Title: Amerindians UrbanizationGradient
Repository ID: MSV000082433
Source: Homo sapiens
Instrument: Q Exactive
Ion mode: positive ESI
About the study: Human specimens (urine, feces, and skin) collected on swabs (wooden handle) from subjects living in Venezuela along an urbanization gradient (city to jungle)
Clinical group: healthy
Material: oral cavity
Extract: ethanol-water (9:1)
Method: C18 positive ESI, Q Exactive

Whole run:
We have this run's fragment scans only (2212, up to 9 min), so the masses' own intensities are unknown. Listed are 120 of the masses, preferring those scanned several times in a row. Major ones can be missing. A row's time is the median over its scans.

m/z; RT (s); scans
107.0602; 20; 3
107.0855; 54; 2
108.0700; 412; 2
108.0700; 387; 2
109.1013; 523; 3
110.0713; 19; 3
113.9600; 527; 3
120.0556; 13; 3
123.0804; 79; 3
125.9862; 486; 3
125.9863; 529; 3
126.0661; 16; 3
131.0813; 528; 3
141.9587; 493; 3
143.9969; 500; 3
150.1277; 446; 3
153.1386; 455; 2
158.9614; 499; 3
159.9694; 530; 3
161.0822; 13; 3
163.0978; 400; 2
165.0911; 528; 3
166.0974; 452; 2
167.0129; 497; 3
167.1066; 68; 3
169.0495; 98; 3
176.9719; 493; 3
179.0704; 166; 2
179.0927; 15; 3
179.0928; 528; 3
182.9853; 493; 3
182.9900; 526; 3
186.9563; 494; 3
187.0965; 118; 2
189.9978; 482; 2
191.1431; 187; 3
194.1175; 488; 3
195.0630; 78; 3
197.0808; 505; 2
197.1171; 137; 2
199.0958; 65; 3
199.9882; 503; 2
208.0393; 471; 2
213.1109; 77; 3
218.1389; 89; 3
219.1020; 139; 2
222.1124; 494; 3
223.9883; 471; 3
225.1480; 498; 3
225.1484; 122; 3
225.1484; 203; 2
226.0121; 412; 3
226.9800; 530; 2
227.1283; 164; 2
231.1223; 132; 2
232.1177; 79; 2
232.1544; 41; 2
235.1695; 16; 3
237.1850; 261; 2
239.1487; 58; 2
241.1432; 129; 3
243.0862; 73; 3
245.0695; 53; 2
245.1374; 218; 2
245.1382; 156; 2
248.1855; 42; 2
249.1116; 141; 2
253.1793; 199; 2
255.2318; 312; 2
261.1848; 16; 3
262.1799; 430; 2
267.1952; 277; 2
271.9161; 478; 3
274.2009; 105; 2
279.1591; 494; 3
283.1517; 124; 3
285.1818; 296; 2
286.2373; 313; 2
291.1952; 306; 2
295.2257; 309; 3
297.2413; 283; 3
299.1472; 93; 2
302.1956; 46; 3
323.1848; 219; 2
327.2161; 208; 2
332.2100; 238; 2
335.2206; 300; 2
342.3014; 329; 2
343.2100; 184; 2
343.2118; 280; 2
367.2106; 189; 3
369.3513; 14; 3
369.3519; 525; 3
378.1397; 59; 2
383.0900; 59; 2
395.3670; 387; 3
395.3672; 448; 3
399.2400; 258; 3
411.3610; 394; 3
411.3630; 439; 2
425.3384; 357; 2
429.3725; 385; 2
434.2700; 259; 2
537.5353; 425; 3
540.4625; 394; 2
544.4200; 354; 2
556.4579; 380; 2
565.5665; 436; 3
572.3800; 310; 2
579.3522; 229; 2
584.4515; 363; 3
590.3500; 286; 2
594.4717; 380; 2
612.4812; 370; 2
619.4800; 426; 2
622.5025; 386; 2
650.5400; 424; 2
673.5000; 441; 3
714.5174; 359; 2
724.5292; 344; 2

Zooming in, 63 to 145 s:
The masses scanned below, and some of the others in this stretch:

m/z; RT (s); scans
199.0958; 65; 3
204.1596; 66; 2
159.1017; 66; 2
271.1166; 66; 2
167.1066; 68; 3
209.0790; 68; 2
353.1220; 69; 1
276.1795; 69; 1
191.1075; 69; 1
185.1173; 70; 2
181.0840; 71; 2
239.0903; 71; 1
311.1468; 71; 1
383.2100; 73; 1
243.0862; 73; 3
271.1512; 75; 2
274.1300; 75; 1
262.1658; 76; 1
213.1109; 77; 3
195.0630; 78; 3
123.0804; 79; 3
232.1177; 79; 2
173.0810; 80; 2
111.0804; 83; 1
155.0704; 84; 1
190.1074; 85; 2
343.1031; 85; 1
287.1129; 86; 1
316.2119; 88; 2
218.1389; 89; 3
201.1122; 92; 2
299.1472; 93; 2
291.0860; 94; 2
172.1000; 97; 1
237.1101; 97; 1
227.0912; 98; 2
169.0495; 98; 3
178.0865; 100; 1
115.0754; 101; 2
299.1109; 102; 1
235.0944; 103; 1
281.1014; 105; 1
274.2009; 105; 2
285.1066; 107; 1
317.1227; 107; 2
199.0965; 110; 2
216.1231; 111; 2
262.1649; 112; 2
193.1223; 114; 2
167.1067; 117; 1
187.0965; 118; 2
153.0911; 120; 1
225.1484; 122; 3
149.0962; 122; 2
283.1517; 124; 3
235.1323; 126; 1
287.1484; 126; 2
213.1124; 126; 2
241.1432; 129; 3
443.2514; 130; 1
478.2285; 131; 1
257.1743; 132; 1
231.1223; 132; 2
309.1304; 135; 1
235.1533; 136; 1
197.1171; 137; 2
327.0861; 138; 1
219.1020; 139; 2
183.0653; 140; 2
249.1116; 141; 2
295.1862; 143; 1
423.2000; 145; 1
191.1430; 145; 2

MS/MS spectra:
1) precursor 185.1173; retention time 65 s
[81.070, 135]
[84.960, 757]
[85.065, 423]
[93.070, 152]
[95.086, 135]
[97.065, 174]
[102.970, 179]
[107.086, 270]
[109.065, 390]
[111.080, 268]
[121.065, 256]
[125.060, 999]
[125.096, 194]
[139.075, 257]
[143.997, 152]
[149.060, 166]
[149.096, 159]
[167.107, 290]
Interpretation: Ion C10H17O3+, likely [M+H]+ of C10H16O3; structure open.
Peak formulas, by exact mass:
  81.070 C6H9+
  85.065 C5H9O+
  93.070 C7H9+ (loss of C3H8O3)
  95.086 C7H11+ (loss of C3H6O3)
  97.065 C6H9O+ (loss of C4H8O2)
  107.086 C8H11+ (loss of C2H6O3)
  109.065 C7H9O+ (loss of C3H8O2)
  111.080 C7H11O+ (loss of C3H6O2)
  121.065 C8H9O+
  125.060 C7H9O2+ (loss of C3H8O)
  139.075 C8H11O2+ (loss of C2H6O)
  149.096 C10H13O+ (loss of 2 H2O)
  167.107 C10H15O2+ (loss of H2O)

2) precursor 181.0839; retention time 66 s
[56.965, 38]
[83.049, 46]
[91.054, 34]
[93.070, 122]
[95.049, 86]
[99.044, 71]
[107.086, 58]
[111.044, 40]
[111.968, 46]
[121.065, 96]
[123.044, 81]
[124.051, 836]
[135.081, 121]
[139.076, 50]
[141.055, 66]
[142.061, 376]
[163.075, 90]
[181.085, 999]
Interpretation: Tentative composition C10H13O3+.

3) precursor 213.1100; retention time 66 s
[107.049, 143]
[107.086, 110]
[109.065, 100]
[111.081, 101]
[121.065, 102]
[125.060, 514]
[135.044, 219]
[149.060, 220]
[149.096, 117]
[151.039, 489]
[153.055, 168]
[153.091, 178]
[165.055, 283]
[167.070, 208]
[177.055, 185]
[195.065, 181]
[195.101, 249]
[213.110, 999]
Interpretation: Tentative composition C9H18NaO4+. This spectrum alone may not be enough to confirm it.

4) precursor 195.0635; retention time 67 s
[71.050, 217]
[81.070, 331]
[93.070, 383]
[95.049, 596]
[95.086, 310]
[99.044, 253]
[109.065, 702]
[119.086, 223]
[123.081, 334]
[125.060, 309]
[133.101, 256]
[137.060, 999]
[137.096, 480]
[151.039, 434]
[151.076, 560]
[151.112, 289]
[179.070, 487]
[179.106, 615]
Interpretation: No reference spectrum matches. Formula: undetermined. Small ions: 125.060 C7H9O2+, 119.086 C9H11+, 109.065 C7H9O+, 99.044 C5H7O2+, 95.086 C7H11+, 95.049 C6H7O+, 93.070 C7H9+, 81.070 C6H9+, 71.050 C4H7O+.

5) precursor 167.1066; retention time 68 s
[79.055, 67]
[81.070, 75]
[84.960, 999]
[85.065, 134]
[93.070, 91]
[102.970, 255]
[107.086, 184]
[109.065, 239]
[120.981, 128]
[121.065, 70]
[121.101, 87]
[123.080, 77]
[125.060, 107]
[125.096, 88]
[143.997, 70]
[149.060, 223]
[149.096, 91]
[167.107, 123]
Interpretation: Elutes with scan 1, and together they fit one molecule, C10H16O3, as [M+H]+ there and [M+H-H2O]+ here. That would make the ion C10H15O2+.

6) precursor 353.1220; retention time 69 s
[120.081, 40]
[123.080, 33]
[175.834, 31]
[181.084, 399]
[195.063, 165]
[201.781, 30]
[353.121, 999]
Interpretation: Tentative composition C15H22NaO8+. This ion alone may not settle the call.
Peak formulas, by exact mass:
  181.084 C8H14NaO3+
  195.063 C8H12NaO4+
  353.121 precursor

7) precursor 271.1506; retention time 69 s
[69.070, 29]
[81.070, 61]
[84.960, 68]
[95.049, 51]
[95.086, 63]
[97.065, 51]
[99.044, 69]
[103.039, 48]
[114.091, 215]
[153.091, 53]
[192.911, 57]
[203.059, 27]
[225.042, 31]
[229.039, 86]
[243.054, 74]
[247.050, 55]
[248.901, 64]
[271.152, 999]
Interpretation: Tentative composition C12H24NaO5+.

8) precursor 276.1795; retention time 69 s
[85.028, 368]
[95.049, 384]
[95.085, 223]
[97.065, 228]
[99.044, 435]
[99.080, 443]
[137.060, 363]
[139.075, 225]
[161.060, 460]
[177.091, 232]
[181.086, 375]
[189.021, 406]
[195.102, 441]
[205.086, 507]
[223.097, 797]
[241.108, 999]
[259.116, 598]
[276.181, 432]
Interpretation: Tentative composition C13H26NO5+. A better scan would help confirm this.
Peak formulas, by exact mass:
  85.028 C4H5O2+
  95.049 C6H7O+
  95.085 C7H11+
  97.065 C6H9O+
  99.044 C5H7O2+
  99.080 C6H11O+
  137.060 C8H9O2+
  139.075 C8H11O2+
  177.091 C11H13O2+
  181.086 C10H13O3+
  195.102 C11H15O3+
  276.181 precursor

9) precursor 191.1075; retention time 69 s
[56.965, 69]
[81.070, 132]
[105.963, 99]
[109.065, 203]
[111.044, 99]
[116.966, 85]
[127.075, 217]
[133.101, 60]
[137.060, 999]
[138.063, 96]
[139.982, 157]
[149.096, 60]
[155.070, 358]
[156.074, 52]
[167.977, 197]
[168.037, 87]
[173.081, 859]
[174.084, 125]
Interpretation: Ion C12H15O2+, likely [M+H]+ of C12H14O2; structure open.

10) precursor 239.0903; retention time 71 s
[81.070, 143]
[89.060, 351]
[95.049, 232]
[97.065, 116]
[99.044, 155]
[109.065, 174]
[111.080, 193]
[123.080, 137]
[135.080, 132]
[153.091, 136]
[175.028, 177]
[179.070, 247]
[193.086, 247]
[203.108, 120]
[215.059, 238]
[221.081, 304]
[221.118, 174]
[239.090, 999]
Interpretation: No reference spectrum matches. Formula: undetermined. Mass differences fit H2O to 221.081, CH2O2 to 193.086, C2H4O2 to 179.070, C3H2O3 to 153.091. Small ions: 111.080 C7H11O+, 109.065 C7H9O+, 99.044 C5H7O2+, 97.065 C6H9O+, 95.049 C6H7O+, 89.060 C4H9O2+, 81.070 C6H9+. Often a marker: 89.060 (polyethylene glycol unit); isomers are possible.

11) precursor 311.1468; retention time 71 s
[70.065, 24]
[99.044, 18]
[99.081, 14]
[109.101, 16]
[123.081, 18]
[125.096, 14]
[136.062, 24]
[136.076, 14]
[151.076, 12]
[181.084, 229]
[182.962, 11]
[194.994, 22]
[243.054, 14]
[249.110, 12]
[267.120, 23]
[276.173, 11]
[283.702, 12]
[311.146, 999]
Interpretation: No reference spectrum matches. Formula: undetermined. Small ions: 136.076 C8H10NO+, 136.062 C5H6N5+, 109.101 C8H13+, 99.081 C6H11O+, 99.044 C5H7O2+, 70.065 C4H8N+.

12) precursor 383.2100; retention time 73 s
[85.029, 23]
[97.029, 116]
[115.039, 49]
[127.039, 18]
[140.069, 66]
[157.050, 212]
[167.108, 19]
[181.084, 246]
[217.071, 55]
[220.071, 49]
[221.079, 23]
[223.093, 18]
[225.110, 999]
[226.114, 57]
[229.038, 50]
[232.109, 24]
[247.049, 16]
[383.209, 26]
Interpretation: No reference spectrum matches. Formula: undetermined. Small ions: 157.050 C7H9O4+, 97.029 C5H5O2+.

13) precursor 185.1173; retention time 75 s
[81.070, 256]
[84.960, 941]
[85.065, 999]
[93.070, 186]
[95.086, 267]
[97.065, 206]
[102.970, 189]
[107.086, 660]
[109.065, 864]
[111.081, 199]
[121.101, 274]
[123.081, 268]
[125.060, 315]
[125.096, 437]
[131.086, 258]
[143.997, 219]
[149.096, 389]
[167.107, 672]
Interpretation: Ion C10H17O3+, likely [M+H]+ of C10H16O3; structure open.
Peak formulas, by exact mass:
  81.070 C6H9+
  85.065 C5H9O+
  93.070 C7H9+ (loss of C3H8O3)
  95.086 C7H11+ (loss of C3H6O3)
  97.065 C6H9O+ (loss of C4H8O2)
  107.086 C8H11+ (loss of C2H6O3)
  109.065 C7H9O+ (loss of C3H8O2)
  111.081 C7H11O+ (loss of C3H6O2)
  125.060 C7H9O2+ (loss of C3H8O)
  131.086 C10H11+ (loss of 3 H2O)
  149.096 C10H13O+ (loss of 2 H2O)
  167.107 C10H15O2+ (loss of H2O)

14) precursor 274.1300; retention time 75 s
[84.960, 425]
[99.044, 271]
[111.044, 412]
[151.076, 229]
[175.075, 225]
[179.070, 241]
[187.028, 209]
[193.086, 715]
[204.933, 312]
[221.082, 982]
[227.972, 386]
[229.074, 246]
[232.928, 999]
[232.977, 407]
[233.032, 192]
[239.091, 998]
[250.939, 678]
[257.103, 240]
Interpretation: Tentative composition C12H20NO6+. A better scan would help confirm this.
Peak formulas, by exact mass:
  99.044 C5H7O2+
  111.044 C6H7O2+
  151.076 C9H11O2+
  175.075 C11H11O2+
  179.070 C10H11O3+
  193.086 C11H13O3+
  221.082 C12H13O4+ (loss of 2 H2O + NH3)
  239.091 C12H15O5+ (loss of H2O + NH3)
  257.103 C12H17O6+ (loss of NH3)

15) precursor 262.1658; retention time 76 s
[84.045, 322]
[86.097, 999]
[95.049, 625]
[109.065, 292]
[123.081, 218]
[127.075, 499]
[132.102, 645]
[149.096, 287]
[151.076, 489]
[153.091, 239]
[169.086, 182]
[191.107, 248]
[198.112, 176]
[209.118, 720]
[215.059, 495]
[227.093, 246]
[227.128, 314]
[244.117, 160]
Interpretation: Ion formula C12H24NO5+; adduct and structure open. A better scan would help confirm this.
Peak formulas, by exact mass:
  95.049 C6H7O+
  109.065 C7H9O+
  127.075 C7H11O2+
  149.096 C10H13O+
  151.076 C9H11O2+
  153.091 C9H13O2+
  169.086 C9H13O3+
  191.107 C12H15O2+
  198.112 C10H16NO3+
  209.118 C12H17O3+ (loss of 2 H2O + NH3)
  227.128 C12H19O4+ (loss of H2O + NH3)

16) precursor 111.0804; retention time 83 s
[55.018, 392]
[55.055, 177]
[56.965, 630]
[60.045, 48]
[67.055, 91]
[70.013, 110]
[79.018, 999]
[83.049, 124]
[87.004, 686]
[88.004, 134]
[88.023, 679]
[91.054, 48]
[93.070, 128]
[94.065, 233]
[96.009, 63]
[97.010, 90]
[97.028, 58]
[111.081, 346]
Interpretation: Ion C7H11O+, likely [M+H]+ of C7H10O; structure open. Some main peaks are unassigned, so the spectrum may be mixed.

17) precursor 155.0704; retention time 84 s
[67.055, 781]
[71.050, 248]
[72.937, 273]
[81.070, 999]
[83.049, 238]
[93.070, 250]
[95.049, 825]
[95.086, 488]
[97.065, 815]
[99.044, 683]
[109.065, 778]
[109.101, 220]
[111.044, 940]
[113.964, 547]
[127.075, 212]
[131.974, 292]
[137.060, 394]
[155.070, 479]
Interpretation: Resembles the [M+H]+ spectrum of 2-(hydroxymethyl)benzoic acid (O=C(O)c1ccccc1CO, m/z 153.0546); the precursor differs by +H2. Formula C8H10O3, [M+H]+. Treat the relationship as a lead only.
Peak formulas, by exact mass:
  67.055 C5H7+ (loss of C3H4O3)
  71.050 C4H7O+ (loss of C4H4O2)
  81.070 C6H9+ (loss of C2H2O3)
  83.049 C5H7O+ (loss of C3H4O2)
  93.070 C7H9+ (loss of CH2O3)
  95.049 C6H7O+ (loss of C2H4O2)
  97.065 C6H9O+ (loss of C2H2O2)
  99.044 C5H7O2+ (loss of C3H4O)
  109.065 C7H9O+ (loss of CH2O2)
  111.044 C6H7O2+ (loss of C2H4O)
  127.075 C7H11O2+ (loss of CO)
  137.060 C8H9O2+ (loss of H2O)
  155.070 precursor

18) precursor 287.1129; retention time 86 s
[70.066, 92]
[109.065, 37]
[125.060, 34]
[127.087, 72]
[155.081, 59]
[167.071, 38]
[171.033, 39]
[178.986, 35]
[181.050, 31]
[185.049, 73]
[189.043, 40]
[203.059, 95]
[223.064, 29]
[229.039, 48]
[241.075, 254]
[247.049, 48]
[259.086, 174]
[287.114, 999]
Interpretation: Tentative composition C14H15N4O3+.

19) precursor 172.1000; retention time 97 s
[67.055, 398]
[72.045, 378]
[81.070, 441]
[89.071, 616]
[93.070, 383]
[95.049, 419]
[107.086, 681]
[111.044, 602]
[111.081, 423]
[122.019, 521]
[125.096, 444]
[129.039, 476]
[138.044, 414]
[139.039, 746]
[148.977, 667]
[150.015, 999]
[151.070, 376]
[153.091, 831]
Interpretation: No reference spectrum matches. Formula: undetermined.

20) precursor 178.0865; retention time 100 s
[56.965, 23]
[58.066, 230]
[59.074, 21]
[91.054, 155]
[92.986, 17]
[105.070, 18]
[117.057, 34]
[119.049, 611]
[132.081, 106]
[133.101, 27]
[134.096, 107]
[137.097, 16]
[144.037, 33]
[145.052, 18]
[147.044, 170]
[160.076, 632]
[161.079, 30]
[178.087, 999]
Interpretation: Ion C10H12NO2+, likely [M+H]+ of C10H11NO2; structure open.
Possible structures for C10H11NO2 [M+H]+ (probability):
  CN1CC23CC1C=CC2=CC(=O)O3: 6%
  3-(methylaminomethyl)-3H-2-benzofuran-1-one, CNCC1OC(=O)c2ccccc21: 6%
  not listed: 88%
Peak formulas, by exact mass:
  58.066 C3H8N+
  91.054 C7H7+ (loss of C3H5NO2)
  119.049 C8H7O+ (loss of C2H5NO)
  132.081 C9H10N+ (loss of CH2O2)
  134.096 C9H12N+ (loss of CO2)
  147.044 C9H7O2+ (loss of CH5N)
  160.076 C10H10NO+ (loss of H2O)
  178.087 precursor

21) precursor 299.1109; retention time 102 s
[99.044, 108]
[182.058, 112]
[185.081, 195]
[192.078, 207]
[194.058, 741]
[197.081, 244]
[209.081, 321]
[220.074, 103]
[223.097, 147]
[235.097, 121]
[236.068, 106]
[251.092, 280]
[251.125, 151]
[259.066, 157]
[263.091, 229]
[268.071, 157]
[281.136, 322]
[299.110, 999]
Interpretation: Ion formula C14H19O7+; adduct and structure open.
Peak formulas, by exact mass:
  99.044 C5H7O2+
  182.058 C9H10O4+•
  185.081 C9H13O4+
  192.078 C11H12O3+•
  194.058 C10H10O4+•
  197.081 C10H13O4+
  209.081 C11H13O4+ (loss of C3H6O3)
  220.074 C12H12O4+•
  223.097 C12H15O4+ (loss of C2H4O3)
  235.097 C13H15O4+ (loss of CH2O2 + H2O)
  236.068 C12H12O5+•
  251.092 C13H15O5+ (loss of CH4O2)
  263.091 C14H15O5+ (loss of 2 H2O)
  299.110 precursor

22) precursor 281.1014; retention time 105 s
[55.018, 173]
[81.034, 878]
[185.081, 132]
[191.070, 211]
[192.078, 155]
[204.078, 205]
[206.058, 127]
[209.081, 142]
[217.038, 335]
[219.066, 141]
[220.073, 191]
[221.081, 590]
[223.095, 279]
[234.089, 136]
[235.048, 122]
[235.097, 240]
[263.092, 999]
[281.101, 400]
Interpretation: Ion formula C14H17O6+; adduct and structure open.
Peak formulas, by exact mass:
  55.018 C3H3O+
  81.034 C5H5O+
  185.081 C9H13O4+ (loss of C5H4O2)
  191.070 C11H11O3+ (loss of C3H6O3)
  192.078 C11H12O3+•
  204.078 C12H12O3+•
  206.058 C11H10O4+•
  209.081 C11H13O4+ (loss of C3H4O2)
  219.066 C12H11O4+ (loss of C2H6O2)
  220.073 C12H12O4+•
  221.081 C12H13O4+ (loss of C2H4O2)
  234.089 C13H14O4+•
  235.097 C13H15O4+ (loss of CH2O2)
  263.092 C14H15O5+ (loss of H2O)
  281.101 precursor

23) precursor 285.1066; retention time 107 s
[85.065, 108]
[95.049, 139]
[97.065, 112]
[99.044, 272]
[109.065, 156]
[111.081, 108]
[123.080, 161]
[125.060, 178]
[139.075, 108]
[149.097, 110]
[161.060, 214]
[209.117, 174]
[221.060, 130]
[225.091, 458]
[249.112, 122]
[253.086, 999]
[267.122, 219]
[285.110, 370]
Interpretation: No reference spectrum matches. Formula: undetermined. Small ions: 125.060 C7H9O2+, 111.081 C7H11O+, 109.065 C7H9O+, 99.044 C5H7O2+, 97.065 C6H9O+, 95.049 C6H7O+, 85.065 C5H9O+.

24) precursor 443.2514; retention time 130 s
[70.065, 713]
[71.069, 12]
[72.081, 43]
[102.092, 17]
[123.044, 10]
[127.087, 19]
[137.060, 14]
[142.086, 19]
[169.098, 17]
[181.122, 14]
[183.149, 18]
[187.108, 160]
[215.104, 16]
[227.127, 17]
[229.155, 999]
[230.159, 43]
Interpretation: Ion C20H35N4O7+, likely [M+H]+ of C20H34N4O7; structure open.
Possible structures for C20H34N4O7 [M+H]+ (probability):
  CC(C)CC(NC(=O)C1CCCN1C(=O)C(NC(=O)C(N)CC(=O)O)C(C)C)C(=O)O (in silico): 7%
  CCC(C)C(NC(=O)C1CCCN1C(=O)C(NC(=O)C(N)CC(=O)O)C(C)C)C(=O)O (in silico): 4%
  not listed: 89%
Peak formulas, by exact mass:
  70.065 C4H8N+
  72.081 C4H10N+
  187.108 C8H15N2O3+
  229.155 C11H21N2O3+

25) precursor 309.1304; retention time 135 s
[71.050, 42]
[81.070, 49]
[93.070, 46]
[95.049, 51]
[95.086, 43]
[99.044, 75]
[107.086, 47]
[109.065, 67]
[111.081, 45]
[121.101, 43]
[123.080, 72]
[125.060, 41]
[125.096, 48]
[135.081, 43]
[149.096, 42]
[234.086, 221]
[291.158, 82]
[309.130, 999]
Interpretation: Ion C14H22NaO6+, likely [M+Na]+ of C14H22O6; structure open. Likely class: Benzene and substituted derivatives.
Possible structures for C14H22O6 [M+Na]+ (probability):
  COc1cc(CCCO)cc(OC)c1OC(CO)CO: 52%
  not listed: 48%
Peak formulas, by exact mass:
  71.050 C4H7O+
  81.070 C6H9+
  93.070 C7H9+
  95.049 C6H7O+
  95.086 C7H11+
  99.044 C5H7O2+
  107.086 C8H11+
  109.065 C7H9O+
  111.081 C7H11O+
  125.060 C7H9O2+
  149.096 C10H13O+
  234.086 C11H15NaO4+•
  309.130 precursor

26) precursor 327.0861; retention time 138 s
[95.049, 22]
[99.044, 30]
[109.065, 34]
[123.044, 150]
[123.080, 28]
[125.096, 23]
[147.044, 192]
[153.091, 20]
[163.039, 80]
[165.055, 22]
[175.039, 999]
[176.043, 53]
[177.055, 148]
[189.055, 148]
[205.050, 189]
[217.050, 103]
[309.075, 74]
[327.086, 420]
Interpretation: Ion formula C18H15O6+; adduct and structure open.
Peak formulas, by exact mass:
  123.044 C7H7O2+
  147.044 C9H7O2+
  163.039 C9H7O3+
  175.039 C10H7O3+
  177.055 C10H9O3+
  189.055 C11H9O3+
  205.050 C11H9O4+
  217.050 C12H9O4+
  309.075 C18H13O5+ (loss of H2O)
  327.086 precursor

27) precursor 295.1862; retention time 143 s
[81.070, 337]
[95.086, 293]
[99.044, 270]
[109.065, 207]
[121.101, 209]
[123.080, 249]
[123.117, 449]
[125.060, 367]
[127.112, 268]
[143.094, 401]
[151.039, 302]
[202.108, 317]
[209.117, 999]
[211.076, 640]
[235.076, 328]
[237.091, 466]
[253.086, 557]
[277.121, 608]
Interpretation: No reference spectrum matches. Formula: undetermined. Small ions: 127.112 C8H15O+, 123.117 C9H15+, 99.044 C5H7O2+, 95.086 C7H11+, 81.070 C6H9+.

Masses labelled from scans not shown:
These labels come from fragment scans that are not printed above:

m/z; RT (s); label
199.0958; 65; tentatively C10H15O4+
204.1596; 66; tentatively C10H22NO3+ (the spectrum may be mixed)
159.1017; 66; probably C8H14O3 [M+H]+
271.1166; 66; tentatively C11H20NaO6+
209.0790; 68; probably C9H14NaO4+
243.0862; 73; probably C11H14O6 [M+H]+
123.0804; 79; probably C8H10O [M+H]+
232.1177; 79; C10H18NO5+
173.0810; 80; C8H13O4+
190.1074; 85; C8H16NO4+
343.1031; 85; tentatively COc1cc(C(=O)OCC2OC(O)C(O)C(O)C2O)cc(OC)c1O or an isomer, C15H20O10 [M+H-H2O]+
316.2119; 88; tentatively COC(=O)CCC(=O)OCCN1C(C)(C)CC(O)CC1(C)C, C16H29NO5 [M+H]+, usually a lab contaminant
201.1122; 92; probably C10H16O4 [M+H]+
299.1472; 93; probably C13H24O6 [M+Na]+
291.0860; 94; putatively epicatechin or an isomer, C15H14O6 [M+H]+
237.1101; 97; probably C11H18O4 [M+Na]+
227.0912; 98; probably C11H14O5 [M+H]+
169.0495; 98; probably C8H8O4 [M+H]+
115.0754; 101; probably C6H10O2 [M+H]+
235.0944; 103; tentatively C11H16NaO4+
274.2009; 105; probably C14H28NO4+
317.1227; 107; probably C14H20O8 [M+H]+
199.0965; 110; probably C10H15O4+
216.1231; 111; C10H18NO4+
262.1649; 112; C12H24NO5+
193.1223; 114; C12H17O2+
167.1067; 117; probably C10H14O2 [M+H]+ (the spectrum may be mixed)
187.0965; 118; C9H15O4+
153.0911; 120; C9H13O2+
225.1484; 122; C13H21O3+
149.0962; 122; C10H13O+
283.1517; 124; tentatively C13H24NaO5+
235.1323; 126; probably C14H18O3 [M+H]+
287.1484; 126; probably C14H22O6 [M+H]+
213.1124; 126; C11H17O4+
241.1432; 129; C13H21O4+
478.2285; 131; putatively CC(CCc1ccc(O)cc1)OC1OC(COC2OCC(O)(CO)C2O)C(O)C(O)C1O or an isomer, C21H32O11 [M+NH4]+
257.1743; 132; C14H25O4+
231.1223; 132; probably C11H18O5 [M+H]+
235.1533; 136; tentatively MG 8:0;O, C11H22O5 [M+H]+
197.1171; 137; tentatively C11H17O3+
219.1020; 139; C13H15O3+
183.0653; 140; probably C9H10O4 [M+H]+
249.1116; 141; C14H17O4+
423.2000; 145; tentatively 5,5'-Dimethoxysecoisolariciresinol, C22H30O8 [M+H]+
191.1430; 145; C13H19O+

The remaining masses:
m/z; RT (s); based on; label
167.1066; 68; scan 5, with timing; probably [M+H-H2O]+ of the molecule that gives 185.1173 (C10H16O3)
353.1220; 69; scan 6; tentatively C15H22NaO8+
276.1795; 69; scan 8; tentatively C13H26NO5+
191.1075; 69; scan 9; probably C12H14O2 [M+H]+
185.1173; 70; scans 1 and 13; probably C10H16O3 [M+H]+
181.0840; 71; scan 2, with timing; tentatively C10H13O3+, though it may just be [M+Na]+ of the molecule that gives 159.1017 (C8H14O3)
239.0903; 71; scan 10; unlabelled
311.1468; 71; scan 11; unlabelled
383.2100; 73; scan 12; unlabelled
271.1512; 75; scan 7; tentatively C12H24NaO5+
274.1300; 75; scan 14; tentatively C12H20NO6+
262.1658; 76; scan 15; probably C12H24NO5+
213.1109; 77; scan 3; tentatively C9H18NaO4+
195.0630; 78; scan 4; unlabelled
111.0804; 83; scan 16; probably C7H10O [M+H]+ (the spectrum may be mixed)
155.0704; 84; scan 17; probably C8H10O3 [M+H]+
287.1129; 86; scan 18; tentatively C14H15N4O3+
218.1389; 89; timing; probably [M+NH4]+ of the molecule that gives 201.1122 (C10H16O4)
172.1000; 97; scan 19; unlabelled
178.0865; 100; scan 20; probably C10H11NO2 [M+H]+
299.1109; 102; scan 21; C14H19O7+
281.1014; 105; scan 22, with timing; probably [M+H-2H2O]+ of the molecule that gives 317.1227 (C14H20O8)
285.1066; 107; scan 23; unlabelled
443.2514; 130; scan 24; probably C20H34N4O7 [M+H]+
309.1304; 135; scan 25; probably C14H22O6 [M+Na]+
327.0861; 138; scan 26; C18H15O6+
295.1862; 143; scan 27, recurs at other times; unlabelled (perhaps background, or a peak's tail)

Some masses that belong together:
- At 70 s, 2 masses probably come from one molecule, C10H16O3: 185.1173 [M+H]+ and 167.1066 [M+H-H2O]+.
- At 92 s, 2 masses probably come from one molecule, C10H16O4: 201.1122 [M+H]+ and 218.1389 [M+NH4]+.
- At 107 s, 2 masses probably come from one molecule, C14H20O8: 317.1227 [M+H]+ and 281.1014 [M+H-2H2O]+.